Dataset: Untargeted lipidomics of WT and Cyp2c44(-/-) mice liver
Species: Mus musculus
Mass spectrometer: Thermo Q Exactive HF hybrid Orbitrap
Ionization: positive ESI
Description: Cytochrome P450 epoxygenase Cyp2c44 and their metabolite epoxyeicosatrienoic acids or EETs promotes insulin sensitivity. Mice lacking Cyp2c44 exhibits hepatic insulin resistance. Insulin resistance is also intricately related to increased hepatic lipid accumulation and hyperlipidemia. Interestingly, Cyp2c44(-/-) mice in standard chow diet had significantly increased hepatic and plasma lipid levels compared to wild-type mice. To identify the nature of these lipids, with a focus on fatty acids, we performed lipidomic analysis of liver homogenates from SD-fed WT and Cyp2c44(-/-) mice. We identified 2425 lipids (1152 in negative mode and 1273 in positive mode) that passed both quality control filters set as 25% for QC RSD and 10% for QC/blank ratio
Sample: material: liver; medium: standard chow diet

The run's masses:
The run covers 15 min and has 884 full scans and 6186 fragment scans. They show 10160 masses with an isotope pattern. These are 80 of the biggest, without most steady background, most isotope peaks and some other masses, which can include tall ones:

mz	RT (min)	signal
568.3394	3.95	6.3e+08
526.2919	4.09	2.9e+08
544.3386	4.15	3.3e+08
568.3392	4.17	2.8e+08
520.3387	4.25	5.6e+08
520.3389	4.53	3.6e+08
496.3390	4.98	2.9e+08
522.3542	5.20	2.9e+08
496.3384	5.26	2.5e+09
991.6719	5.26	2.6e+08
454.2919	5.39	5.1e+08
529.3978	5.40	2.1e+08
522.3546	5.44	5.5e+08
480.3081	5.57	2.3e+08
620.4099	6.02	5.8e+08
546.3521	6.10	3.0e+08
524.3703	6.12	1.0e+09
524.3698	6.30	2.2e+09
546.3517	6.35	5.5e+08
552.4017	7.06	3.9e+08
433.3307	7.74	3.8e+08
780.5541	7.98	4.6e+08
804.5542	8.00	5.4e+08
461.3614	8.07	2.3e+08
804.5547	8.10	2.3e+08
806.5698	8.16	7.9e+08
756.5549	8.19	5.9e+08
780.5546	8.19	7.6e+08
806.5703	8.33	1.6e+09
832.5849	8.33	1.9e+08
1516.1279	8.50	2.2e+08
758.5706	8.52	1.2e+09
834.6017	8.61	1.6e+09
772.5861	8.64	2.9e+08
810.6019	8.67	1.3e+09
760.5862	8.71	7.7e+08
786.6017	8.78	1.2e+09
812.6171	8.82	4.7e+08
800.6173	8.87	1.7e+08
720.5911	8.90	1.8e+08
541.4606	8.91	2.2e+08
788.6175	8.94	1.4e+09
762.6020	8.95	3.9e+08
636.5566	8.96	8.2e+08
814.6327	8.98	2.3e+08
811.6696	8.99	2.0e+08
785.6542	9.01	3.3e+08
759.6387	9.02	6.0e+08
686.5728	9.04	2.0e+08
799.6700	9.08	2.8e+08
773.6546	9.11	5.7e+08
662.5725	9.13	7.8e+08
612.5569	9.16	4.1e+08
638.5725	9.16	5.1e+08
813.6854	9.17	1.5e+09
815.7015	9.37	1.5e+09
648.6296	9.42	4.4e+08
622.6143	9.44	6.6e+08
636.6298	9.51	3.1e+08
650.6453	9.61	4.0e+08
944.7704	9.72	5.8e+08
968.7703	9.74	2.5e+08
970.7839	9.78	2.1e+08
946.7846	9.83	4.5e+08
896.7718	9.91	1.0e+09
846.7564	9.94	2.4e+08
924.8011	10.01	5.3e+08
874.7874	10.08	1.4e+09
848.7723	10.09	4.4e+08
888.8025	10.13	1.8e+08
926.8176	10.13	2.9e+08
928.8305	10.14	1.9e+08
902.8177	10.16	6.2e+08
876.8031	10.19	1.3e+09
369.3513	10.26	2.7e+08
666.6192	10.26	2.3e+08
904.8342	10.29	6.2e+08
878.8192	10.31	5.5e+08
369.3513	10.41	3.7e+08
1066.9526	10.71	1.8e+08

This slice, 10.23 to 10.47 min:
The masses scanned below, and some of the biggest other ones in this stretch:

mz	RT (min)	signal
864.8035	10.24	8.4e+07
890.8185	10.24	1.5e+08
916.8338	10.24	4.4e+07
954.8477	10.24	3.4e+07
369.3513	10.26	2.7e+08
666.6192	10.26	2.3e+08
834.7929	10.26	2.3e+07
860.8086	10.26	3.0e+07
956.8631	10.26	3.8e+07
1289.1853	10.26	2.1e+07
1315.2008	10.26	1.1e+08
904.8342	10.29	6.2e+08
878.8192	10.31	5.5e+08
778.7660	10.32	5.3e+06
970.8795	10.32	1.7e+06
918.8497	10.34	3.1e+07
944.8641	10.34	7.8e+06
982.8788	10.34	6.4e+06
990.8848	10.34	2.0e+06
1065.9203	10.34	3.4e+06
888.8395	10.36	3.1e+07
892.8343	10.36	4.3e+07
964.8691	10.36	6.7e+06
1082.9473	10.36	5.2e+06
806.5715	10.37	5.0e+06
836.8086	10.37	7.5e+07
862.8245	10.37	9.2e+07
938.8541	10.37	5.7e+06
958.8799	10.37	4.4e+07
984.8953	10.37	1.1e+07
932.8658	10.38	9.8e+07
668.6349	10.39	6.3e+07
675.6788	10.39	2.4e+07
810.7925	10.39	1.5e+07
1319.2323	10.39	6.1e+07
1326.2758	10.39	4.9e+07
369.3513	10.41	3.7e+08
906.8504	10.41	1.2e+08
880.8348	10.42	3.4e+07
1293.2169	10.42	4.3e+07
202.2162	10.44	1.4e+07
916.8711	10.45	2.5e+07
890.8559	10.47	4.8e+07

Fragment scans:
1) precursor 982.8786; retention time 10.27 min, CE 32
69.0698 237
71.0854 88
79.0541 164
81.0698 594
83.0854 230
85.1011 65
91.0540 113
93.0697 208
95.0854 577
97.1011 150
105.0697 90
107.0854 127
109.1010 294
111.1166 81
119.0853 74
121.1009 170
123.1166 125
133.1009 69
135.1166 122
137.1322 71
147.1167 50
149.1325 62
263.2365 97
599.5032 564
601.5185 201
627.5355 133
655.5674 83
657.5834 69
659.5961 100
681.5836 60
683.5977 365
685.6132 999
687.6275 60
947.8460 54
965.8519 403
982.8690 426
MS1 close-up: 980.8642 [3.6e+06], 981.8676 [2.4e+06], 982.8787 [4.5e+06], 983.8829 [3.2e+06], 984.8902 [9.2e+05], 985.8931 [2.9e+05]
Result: Level 3: TG 60:5 | C63H112O6 | [M+NH4]+.
Fragment ions: 69.0698 = C5H9+ | 71.0854 = C5H11+ | 79.0541 = C6H7+ | 81.0698 = C6H9+ | 83.0854 = C6H11+ | 85.1011 = C6H13+ | 91.0540 = C7H7+ | 93.0697 = C7H9+ | 95.0854 = C7H11+ | 97.1011 = C7H13+ | 105.0697 = C8H9+ | 107.0854 = C8H11+ | 109.1010 = C8H13+ | 111.1166 = C8H15+ | 119.0853 = C9H11+ | 133.1009 = C10H13+ | 135.1166 = C10H15+ | 137.1322 = C10H17+ | 147.1167 = C11H15+ | 149.1325 = C11H17+ | 263.2365 = C18H31O+ | 599.5032 = C39H67O4+ | 601.5185 = C39H69O4+ | 627.5355 = C41H71O4+ | 655.5674 = C43H75O4+ | 657.5834 = C43H77O4+ | 659.5961 = C43H79O4+ | 681.5836 = C45H77O4+ | 683.5977 = C45H79O4+ | 685.6132 = C45H81O4+ | 687.6275 = C45H83O4+ | 947.8460 = C63H111O5+ | 965.8519 = C63H113O6+ | 982.8690 = precursor

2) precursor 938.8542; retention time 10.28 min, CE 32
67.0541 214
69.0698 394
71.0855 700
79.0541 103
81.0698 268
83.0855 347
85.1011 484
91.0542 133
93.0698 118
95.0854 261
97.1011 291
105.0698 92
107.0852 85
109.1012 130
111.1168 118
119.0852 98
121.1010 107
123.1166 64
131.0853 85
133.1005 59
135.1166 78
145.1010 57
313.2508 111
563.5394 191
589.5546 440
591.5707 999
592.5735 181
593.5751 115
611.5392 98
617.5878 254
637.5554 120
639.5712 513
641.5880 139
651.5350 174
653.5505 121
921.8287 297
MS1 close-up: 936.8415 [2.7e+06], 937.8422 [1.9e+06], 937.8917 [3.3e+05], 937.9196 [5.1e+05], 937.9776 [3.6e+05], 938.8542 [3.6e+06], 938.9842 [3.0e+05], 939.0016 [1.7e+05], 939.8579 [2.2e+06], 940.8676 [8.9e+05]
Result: Best ion formula, uncertain: C61H112NO5+.
Fragment ions: 67.0541 = C5H7+ | 69.0698 = C5H9+ | 71.0855 = C5H11+ | 79.0541 = C6H7+ | 81.0698 = C6H9+ | 83.0855 = C6H11+ | 85.1011 = C6H13+ | 91.0542 = C7H7+ | 93.0698 = C7H9+ | 95.0854 = C7H11+ | 97.1011 = C7H13+ | 105.0698 = C8H9+ | 107.0852 = C8H11+ | 109.1012 = C8H13+ | 111.1168 = C8H15+ | 119.0852 = C9H11+ | 131.0853 = C10H11+ | 133.1005 = C10H13+ | 135.1166 = C10H15+ | 145.1010 = C11H13+ | 313.2508 = C22H33O+ | 563.5394 = C37H71O3+ | 589.5546 = C39H73O3+ | 591.5707 = C39H75O3+ | 611.5392 = C41H71O3+ | 617.5878 = C41H77O3+ | 637.5554 = C43H73O3+ | 639.5712 = C43H75O3+ | 641.5880 = C43H77O3+ | 653.5505 = C43H73O4+ | 921.8287 = C61H109O5+

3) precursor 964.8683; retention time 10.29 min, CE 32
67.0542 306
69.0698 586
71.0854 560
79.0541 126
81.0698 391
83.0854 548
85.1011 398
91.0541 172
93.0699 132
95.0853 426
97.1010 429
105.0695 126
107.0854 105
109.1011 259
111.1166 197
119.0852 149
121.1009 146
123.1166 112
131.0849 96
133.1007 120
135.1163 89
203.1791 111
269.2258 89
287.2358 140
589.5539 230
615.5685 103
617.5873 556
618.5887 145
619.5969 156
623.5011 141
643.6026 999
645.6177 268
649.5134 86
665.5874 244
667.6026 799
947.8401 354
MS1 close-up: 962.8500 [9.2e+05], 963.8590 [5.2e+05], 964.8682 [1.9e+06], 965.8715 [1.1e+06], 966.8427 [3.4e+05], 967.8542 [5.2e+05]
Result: C63H114NO5+; most likely C63H110O5 as [M+NH4]+. No structure assigned. (p = 0.96).
Fragment ions: 67.0542 = C5H7+ | 69.0698 = C5H9+ | 71.0854 = C5H11+ | 79.0541 = C6H7+ | 81.0698 = C6H9+ | 83.0854 = C6H11+ | 85.1011 = C6H13+ | 91.0541 = C7H7+ | 93.0699 = C7H9+ | 95.0853 = C7H11+ | 97.1010 = C7H13+ | 105.0695 = C8H9+ | 107.0854 = C8H11+ | 109.1011 = C8H13+ | 111.1166 = C8H15+ | 119.0852 = C9H11+ | 131.0849 = C10H11+ | 133.1007 = C10H13+ | 135.1163 = C10H15+ | 203.1791 = C15H23+ | 269.2258 = C20H29+ | 287.2358 = C20H31O+ | 589.5539 = C39H73O3+ | 615.5685 = C41H75O3+ | 617.5873 = C41H77O3+ | 623.5011 = C41H67O4+ | 643.6026 = C43H79O3+ | 645.6177 = C43H81O3+ | 665.5874 = C45H77O3+ | 667.6026 = C45H79O3+ | 947.8401 = C63H111O5+

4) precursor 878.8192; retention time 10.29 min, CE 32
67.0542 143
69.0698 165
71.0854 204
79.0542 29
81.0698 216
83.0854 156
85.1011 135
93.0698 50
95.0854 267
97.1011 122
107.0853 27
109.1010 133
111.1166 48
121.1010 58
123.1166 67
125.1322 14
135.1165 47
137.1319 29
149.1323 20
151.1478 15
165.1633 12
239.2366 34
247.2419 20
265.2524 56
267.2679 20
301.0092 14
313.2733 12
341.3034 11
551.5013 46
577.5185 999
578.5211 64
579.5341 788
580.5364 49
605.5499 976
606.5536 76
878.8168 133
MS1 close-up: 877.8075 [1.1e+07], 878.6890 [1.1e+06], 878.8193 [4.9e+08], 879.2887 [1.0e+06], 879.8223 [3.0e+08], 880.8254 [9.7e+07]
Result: Lipid: TG 52:1 (C55H104O6, [M+NH4]+). Only the total of carbons and double bonds is known.
Fragment ions: 67.0542 = C5H7+ | 69.0698 = C5H9+ | 71.0854 = C5H11+ | 81.0698 = C6H9+ | 83.0854 = C6H11+ | 85.1011 = C6H13+ | 93.0698 = C7H9+ | 95.0854 = C7H11+ | 97.1011 = C7H13+ | 109.1010 = C8H13+ | 111.1166 = C8H15+ | 135.1165 = C10H15+ | 265.2524 = C18H33O+ | 551.5013 = C35H67O4+ | 577.5185 = C37H69O4+ | 579.5341 = C37H71O4+ | 605.5499 = C39H73O4+ | 878.8168 = precursor

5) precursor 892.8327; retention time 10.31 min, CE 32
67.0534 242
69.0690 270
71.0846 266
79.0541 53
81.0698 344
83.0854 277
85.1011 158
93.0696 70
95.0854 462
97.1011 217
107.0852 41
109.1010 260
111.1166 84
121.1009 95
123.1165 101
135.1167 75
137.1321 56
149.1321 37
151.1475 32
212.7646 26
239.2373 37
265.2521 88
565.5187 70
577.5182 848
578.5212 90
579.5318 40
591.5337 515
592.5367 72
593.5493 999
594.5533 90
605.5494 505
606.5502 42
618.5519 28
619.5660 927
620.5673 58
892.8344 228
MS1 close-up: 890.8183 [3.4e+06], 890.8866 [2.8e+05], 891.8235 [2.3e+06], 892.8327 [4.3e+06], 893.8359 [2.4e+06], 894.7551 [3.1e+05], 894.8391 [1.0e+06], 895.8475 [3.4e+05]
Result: [M+NH4]+ of TG 53:1, C56H106O6 (rule-based lipid annotation).
Fragment ions: 67.0534 = C5H7+ | 69.0690 = C5H9+ | 71.0846 = C5H11+ | 79.0541 = C6H7+ | 81.0698 = C6H9+ | 83.0854 = C6H11+ | 85.1011 = C6H13+ | 93.0696 = C7H9+ | 95.0854 = C7H11+ | 97.1011 = C7H13+ | 107.0852 = C8H11+ | 109.1010 = C8H13+ | 111.1166 = C8H15+ | 135.1167 = C10H15+ | 137.1321 = C10H17+ | 265.2521 = C18H33O+ | 565.5187 = C36H69O4+ | 577.5182 = C37H69O4+ | 579.5318 = C37H71O4+ | 591.5337 = C38H71O4+ | 593.5493 = C38H73O4+ | 605.5494 = C39H73O4+ | 619.5660 = C40H75O4+ | 892.8344 = precursor

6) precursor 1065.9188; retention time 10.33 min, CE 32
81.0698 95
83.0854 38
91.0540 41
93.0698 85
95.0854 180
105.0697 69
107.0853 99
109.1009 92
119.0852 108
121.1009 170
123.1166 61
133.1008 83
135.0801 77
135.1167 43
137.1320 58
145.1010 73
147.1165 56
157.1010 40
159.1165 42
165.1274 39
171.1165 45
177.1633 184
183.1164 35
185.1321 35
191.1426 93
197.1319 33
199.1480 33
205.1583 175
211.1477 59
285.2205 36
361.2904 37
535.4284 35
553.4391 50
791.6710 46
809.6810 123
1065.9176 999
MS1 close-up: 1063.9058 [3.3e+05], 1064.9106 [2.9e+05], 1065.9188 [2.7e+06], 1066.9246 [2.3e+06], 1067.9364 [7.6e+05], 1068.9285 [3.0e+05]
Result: Fragments with one fitting formula: 171.1165 C13H15+, 159.1165 C12H15+, 157.1010 C12H13+, 147.1165 C11H15+, 145.1010 C11H13+, 137.1320 C10H17+, 135.1167 C10H15+, 133.1008 C10H13+, 119.0852 C9H11+, 109.1009 C8H13+, 107.0853 C8H11+, 105.0697 C8H9+, 95.0854 C7H11+, 93.0698 C7H9+, 91.0540 C7H7+, 83.0854 C6H11+, 81.0698 C6H9+. Commonly read as 91.0540 (benzyl or tropylium), though other structures fit.

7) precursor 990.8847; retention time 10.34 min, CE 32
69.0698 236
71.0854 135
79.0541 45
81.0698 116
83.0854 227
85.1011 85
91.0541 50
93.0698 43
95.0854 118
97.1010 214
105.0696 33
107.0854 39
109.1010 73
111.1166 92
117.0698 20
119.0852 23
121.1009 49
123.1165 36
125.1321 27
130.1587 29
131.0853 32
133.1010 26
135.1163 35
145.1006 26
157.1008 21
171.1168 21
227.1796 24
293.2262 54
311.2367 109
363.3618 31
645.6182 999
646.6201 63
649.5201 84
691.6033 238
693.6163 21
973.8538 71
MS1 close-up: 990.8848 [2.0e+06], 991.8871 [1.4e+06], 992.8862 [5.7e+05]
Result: Composition C65H116NO5+; not identified further. Another ion of the same compound would help confirm this. (p = 0.93).
Fragment ions: 69.0698 = C5H9+ | 71.0854 = C5H11+ | 79.0541 = C6H7+ | 81.0698 = C6H9+ | 83.0854 = C6H11+ | 85.1011 = C6H13+ | 91.0541 = C7H7+ | 93.0698 = C7H9+ | 95.0854 = C7H11+ | 97.1010 = C7H13+ | 109.1010 = C8H13+ | 111.1166 = C8H15+ | 293.2262 = C22H29+ | 311.2367 = C22H31O+ | 645.6182 = C43H81O3+ | 649.5201 = C43H69O4+ | 691.6033 = C47H79O3+ | 973.8538 = C65H113O5+

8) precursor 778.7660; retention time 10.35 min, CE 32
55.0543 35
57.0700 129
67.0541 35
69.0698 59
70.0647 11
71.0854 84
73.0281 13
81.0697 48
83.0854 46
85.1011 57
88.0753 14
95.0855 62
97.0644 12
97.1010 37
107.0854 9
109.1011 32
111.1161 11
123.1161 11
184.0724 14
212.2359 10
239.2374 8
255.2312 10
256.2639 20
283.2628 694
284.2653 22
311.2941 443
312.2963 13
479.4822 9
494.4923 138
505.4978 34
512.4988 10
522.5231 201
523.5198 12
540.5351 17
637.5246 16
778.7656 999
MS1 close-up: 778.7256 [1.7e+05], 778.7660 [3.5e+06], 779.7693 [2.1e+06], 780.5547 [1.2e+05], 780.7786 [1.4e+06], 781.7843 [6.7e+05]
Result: Best ion formula, uncertain: C50H100NO4+. (p = 0.76).
Fragment ions: 55.0543 = C4H7+ | 57.0700 = C4H9+ | 67.0541 = C5H7+ | 69.0698 = C5H9+ | 71.0854 = C5H11+ | 81.0697 = C6H9+ | 83.0854 = C6H11+ | 85.1011 = C6H13+ | 95.0855 = C7H11+ | 97.1010 = C7H13+ | 109.1011 = C8H13+ | 283.2628 = C18H35O2+ | 311.2941 = C20H39O2+ | 494.4923 = C32H64NO2+ | 505.4978 = C34H65O2+ | 522.5231 = C34H68NO2+ | 778.7656 = precursor

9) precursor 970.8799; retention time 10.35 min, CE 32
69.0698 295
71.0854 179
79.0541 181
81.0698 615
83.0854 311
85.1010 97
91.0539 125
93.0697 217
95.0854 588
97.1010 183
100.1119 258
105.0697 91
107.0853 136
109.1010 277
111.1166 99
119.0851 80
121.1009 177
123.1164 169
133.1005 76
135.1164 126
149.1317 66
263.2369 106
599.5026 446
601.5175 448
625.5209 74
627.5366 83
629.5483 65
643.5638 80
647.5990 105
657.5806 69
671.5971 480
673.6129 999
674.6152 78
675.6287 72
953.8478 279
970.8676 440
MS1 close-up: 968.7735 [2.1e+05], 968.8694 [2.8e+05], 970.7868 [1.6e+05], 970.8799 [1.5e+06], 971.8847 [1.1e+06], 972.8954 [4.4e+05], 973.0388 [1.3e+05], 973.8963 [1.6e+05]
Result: Composition C62H116NO6+; not identified further. (p = 1.00).
Fragment ions: 69.0698 = C5H9+ | 71.0854 = C5H11+ | 79.0541 = C6H7+ | 81.0698 = C6H9+ | 83.0854 = C6H11+ | 85.1010 = C6H13+ | 91.0539 = C7H7+ | 93.0697 = C7H9+ | 95.0854 = C7H11+ | 97.1010 = C7H13+ | 105.0697 = C8H9+ | 107.0853 = C8H11+ | 109.1010 = C8H13+ | 111.1166 = C8H15+ | 119.0851 = C9H11+ | 133.1005 = C10H13+ | 135.1164 = C10H15+ | 149.1317 = C11H17+ | 263.2369 = C18H31O+ | 599.5026 = C39H67O4+ | 601.5175 = C39H69O4+ | 627.5366 = C41H71O4+ | 629.5483 = C41H73O4+ | 643.5638 = C42H75O4+ | 647.5990 = C42H79O4+ | 657.5806 = C43H77O4+ | 671.5971 = C44H79O4+ | 673.6129 = C44H81O4+ | 675.6287 = C44H83O4+ | 953.8478 = C62H113O6+ | 970.8676 = precursor

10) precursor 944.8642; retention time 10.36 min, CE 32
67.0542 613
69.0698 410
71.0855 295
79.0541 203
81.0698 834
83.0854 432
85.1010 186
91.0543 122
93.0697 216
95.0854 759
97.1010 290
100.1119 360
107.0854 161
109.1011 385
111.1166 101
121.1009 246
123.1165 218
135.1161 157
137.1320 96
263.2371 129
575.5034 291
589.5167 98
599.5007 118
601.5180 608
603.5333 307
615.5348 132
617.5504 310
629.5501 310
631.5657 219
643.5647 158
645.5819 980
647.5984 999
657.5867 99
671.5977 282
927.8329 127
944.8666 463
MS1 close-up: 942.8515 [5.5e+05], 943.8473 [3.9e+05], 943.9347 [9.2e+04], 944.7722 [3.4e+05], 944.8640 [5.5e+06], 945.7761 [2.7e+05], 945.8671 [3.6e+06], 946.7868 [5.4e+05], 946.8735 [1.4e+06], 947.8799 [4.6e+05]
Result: Composition C60H114NO6+; not identified further. (p = 0.99).
Fragment ions: 67.0542 = C5H7+ | 69.0698 = C5H9+ | 71.0855 = C5H11+ | 79.0541 = C6H7+ | 81.0698 = C6H9+ | 83.0854 = C6H11+ | 85.1010 = C6H13+ | 91.0543 = C7H7+ | 93.0697 = C7H9+ | 95.0854 = C7H11+ | 97.1010 = C7H13+ | 107.0854 = C8H11+ | 109.1011 = C8H13+ | 111.1166 = C8H15+ | 135.1161 = C10H15+ | 137.1320 = C10H17+ | 263.2371 = C18H31O+ | 575.5034 = C37H67O4+ | 589.5167 = C38H69O4+ | 601.5180 = C39H69O4+ | 603.5333 = C39H71O4+ | 615.5348 = C40H71O4+ | 617.5504 = C40H73O4+ | 629.5501 = C41H73O4+ | 631.5657 = C41H75O4+ | 643.5647 = C42H75O4+ | 645.5819 = C42H77O4+ | 647.5984 = C42H79O4+ | 671.5977 = C44H79O4+ | 927.8329 = C60H111O6+ | 944.8666 = precursor

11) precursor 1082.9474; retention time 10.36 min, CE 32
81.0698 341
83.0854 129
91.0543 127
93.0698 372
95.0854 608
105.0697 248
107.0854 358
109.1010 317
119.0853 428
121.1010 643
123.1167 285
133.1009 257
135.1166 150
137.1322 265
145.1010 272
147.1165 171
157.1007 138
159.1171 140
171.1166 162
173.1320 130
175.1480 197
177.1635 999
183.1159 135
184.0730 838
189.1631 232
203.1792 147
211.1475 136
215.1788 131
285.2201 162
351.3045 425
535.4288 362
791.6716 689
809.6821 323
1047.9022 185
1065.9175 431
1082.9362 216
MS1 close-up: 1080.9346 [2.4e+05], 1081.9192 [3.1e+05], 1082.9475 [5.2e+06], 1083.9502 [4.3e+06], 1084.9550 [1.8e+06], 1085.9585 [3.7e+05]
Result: Neutral losses: NH3 to 1065.9175. Fragments with one fitting formula: 173.1320 C13H17+, 171.1166 C13H15+, 159.1171 C12H15+, 157.1007 C12H13+, 147.1165 C11H15+, 145.1010 C11H13+, 137.1322 C10H17+, 135.1166 C10H15+, 133.1009 C10H13+, 119.0853 C9H11+, 109.1010 C8H13+, 107.0854 C8H11+, 105.0697 C8H9+, 95.0854 C7H11+, 93.0698 C7H9+, 91.0543 C7H7+, 83.0854 C6H11+, 81.0698 C6H9+.

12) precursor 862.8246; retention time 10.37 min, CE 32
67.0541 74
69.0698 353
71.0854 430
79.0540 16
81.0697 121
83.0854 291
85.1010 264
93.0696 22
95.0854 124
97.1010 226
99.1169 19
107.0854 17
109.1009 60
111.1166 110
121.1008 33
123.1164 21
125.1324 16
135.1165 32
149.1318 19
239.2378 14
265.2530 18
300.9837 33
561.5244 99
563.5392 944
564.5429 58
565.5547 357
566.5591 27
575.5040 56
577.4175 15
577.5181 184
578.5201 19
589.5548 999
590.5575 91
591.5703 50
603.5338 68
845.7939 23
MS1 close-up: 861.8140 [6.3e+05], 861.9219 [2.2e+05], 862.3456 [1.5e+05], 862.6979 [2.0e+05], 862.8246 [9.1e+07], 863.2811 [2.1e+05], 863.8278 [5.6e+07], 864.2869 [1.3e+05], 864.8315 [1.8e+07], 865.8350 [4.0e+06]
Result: C55H108NO5+; most likely C55H104O5 as [M+NH4]+. No structure assigned. (p = 0.98).
Fragment ions: 67.0541 = C5H7+ | 69.0698 = C5H9+ | 71.0854 = C5H11+ | 81.0697 = C6H9+ | 83.0854 = C6H11+ | 85.1010 = C6H13+ | 95.0854 = C7H11+ | 97.1010 = C7H13+ | 109.1009 = C8H13+ | 111.1166 = C8H15+ | 561.5244 = C37H69O3+ | 563.5392 = C37H71O3+ | 565.5547 = C37H73O3+ | 577.5181 = C37H69O4+ | 589.5548 = C39H73O3+ | 591.5703 = C39H75O3+

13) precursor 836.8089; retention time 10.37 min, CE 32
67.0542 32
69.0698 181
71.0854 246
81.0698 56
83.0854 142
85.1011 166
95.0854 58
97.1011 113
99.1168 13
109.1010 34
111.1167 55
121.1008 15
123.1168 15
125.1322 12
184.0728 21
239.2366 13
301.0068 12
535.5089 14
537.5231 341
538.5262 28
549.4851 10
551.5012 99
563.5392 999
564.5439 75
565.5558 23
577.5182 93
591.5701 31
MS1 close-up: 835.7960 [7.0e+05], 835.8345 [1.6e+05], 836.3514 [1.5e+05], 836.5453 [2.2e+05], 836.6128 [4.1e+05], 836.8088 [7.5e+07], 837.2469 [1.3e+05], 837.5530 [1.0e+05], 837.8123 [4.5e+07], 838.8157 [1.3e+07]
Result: C53H106NO5+; most likely C53H102O5 as [M+NH4]+. No structure assigned. (p = 1.00).
Fragment ions: 69.0698 = C5H9+ | 71.0854 = C5H11+ | 81.0698 = C6H9+ | 83.0854 = C6H11+ | 85.1011 = C6H13+ | 95.0854 = C7H11+ | 97.1011 = C7H13+ | 111.1167 = C8H15+ | 537.5231 = C35H69O3+ | 551.5012 = C35H67O4+ | 563.5392 = C37H71O3+

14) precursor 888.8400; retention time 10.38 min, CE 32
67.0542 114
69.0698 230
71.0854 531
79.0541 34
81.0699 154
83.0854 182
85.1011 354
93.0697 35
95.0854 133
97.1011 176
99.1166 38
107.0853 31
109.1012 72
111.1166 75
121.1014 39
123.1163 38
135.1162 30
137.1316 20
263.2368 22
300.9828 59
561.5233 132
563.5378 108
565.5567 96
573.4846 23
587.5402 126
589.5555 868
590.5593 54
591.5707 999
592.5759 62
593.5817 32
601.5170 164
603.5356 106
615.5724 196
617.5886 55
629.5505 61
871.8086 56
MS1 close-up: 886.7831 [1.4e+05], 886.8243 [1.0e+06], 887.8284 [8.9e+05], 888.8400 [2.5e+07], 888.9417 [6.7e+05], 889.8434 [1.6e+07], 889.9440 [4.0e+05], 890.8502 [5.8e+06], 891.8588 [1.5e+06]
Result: Best ion formula, uncertain: C57H110NO5+.
Fragment ions: 67.0542 = C5H7+ | 69.0698 = C5H9+ | 71.0854 = C5H11+ | 81.0699 = C6H9+ | 83.0854 = C6H11+ | 85.1011 = C6H13+ | 95.0854 = C7H11+ | 97.1011 = C7H13+ | 109.1012 = C8H13+ | 111.1166 = C8H15+ | 561.5233 = C37H69O3+ | 563.5378 = C37H71O3+ | 565.5567 = C37H73O3+ | 587.5402 = C39H71O3+ | 589.5555 = C39H73O3+ | 591.5707 = C39H75O3+ | 603.5356 = C39H71O4+ | 615.5724 = C41H75O3+ | 617.5886 = C41H77O3+ | 871.8086 = C57H107O5+

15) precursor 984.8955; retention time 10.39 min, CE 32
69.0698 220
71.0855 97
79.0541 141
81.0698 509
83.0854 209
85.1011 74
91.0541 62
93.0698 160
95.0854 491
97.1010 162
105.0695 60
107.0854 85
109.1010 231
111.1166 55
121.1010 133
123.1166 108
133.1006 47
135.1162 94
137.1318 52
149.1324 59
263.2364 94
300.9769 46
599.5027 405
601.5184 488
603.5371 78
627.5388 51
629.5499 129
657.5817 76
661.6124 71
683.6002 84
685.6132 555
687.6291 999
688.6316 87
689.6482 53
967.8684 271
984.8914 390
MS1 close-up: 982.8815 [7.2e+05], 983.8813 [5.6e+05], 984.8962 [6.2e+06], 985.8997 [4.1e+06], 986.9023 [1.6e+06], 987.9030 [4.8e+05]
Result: [M+NH4]+ of TG 60:4, C63H114O6 (rule-based lipid annotation).
Fragment ions: 69.0698 = C5H9+ | 71.0855 = C5H11+ | 79.0541 = C6H7+ | 81.0698 = C6H9+ | 83.0854 = C6H11+ | 85.1011 = C6H13+ | 91.0541 = C7H7+ | 93.0698 = C7H9+ | 95.0854 = C7H11+ | 97.1010 = C7H13+ | 105.0695 = C8H9+ | 107.0854 = C8H11+ | 109.1010 = C8H13+ | 111.1166 = C8H15+ | 133.1006 = C10H13+ | 135.1162 = C10H15+ | 137.1318 = C10H17+ | 149.1324 = C11H17+ | 263.2364 = C18H31O+ | 599.5027 = C39H67O4+ | 601.5184 = C39H69O4+ | 603.5371 = C39H71O4+ | 629.5499 = C41H73O4+ | 657.5817 = C43H77O4+ | 661.6124 = C43H81O4+ | 683.6002 = C45H79O4+ | 685.6132 = C45H81O4+ | 687.6291 = C45H83O4+ | 967.8684 = C63H115O6+ | 984.8914 = precursor

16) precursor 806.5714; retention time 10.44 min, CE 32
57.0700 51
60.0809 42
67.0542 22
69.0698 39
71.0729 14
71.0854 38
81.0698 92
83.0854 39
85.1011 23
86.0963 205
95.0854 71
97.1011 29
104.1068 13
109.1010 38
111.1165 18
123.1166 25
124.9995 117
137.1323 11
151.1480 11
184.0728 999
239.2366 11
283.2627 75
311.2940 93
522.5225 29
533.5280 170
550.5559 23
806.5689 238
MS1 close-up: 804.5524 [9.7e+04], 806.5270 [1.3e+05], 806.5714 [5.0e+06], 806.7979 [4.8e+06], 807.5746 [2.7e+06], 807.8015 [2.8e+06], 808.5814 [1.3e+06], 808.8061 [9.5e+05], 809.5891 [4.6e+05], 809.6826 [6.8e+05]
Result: Lipid PC 38:6 (C46H80NO8P, [M+H]+); chains and positions are not fixed. (p = 0.93).
Fragment ions: 57.0700 = C4H9+ | 60.0809 = C3H10N+ | 81.0698 = C6H9+ | 86.0963 = C5H12N+ | 95.0854 = C7H11+ | 124.9995 = C2H6O4P+ | 184.0728 = C5H15NO4P+ | 283.2627 = C18H35O2+ | 311.2940 = C20H39O2+ | 533.5280 = C36H69O2+ | 806.5689 = precursor

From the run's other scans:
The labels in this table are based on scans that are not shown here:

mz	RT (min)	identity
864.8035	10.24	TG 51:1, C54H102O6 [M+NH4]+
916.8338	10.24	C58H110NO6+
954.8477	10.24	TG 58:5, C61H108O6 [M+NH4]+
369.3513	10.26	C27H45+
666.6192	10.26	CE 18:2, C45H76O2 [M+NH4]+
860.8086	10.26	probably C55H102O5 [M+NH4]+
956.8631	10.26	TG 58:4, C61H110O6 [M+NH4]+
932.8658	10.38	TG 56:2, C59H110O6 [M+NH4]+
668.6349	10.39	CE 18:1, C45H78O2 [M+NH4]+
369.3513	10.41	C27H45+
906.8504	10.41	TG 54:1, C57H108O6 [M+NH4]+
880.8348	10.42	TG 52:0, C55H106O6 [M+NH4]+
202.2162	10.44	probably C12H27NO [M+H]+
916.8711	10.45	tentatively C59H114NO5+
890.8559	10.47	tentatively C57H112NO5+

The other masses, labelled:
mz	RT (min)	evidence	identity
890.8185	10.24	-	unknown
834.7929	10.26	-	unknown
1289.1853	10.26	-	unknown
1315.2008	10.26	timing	probably [2M+NH4]+ of the molecule that gives 666.6192 (CE 18:2)
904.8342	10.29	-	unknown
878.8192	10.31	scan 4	TG 52:1, C55H104O6 [M+NH4]+
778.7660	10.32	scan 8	tentatively C50H100NO4+
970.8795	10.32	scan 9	C62H116NO6+
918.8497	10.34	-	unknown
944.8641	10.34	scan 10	C60H114NO6+
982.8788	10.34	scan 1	TG 60:5, C63H112O6 [M+NH4]+
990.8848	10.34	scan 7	probably C65H116NO5+
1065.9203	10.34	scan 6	unknown
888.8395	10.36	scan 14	tentatively C57H110NO5+
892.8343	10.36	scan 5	TG 53:1, C56H106O6 [M+NH4]+
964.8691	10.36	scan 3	probably C63H110O5 [M+NH4]+
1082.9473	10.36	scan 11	unknown
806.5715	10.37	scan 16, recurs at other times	PC 38:6, C46H80NO8P [M+H]+ (perhaps background, or a peak's tail)
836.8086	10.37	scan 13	probably C53H102O5 [M+NH4]+
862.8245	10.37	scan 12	probably C55H104O5 [M+NH4]+
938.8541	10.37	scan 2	tentatively C61H112NO5+
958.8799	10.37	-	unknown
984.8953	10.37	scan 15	TG 60:4, C63H114O6 [M+NH4]+
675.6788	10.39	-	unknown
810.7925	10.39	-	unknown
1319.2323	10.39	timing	probably [2M+NH4]+ of the molecule that gives 668.6349 (CE 18:1)
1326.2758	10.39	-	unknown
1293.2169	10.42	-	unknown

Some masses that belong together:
- At 10.26 min, 2 masses probably come from one molecule, CE 18:2 (C45H76O2): 666.6192 [M+NH4]+ and 1315.2008 [2M+NH4]+.
- At 10.39 min, 2 masses probably come from one molecule, CE 18:1 (C45H78O2): 668.6349 [M+NH4]+ and 1319.2323 [2M+NH4]+.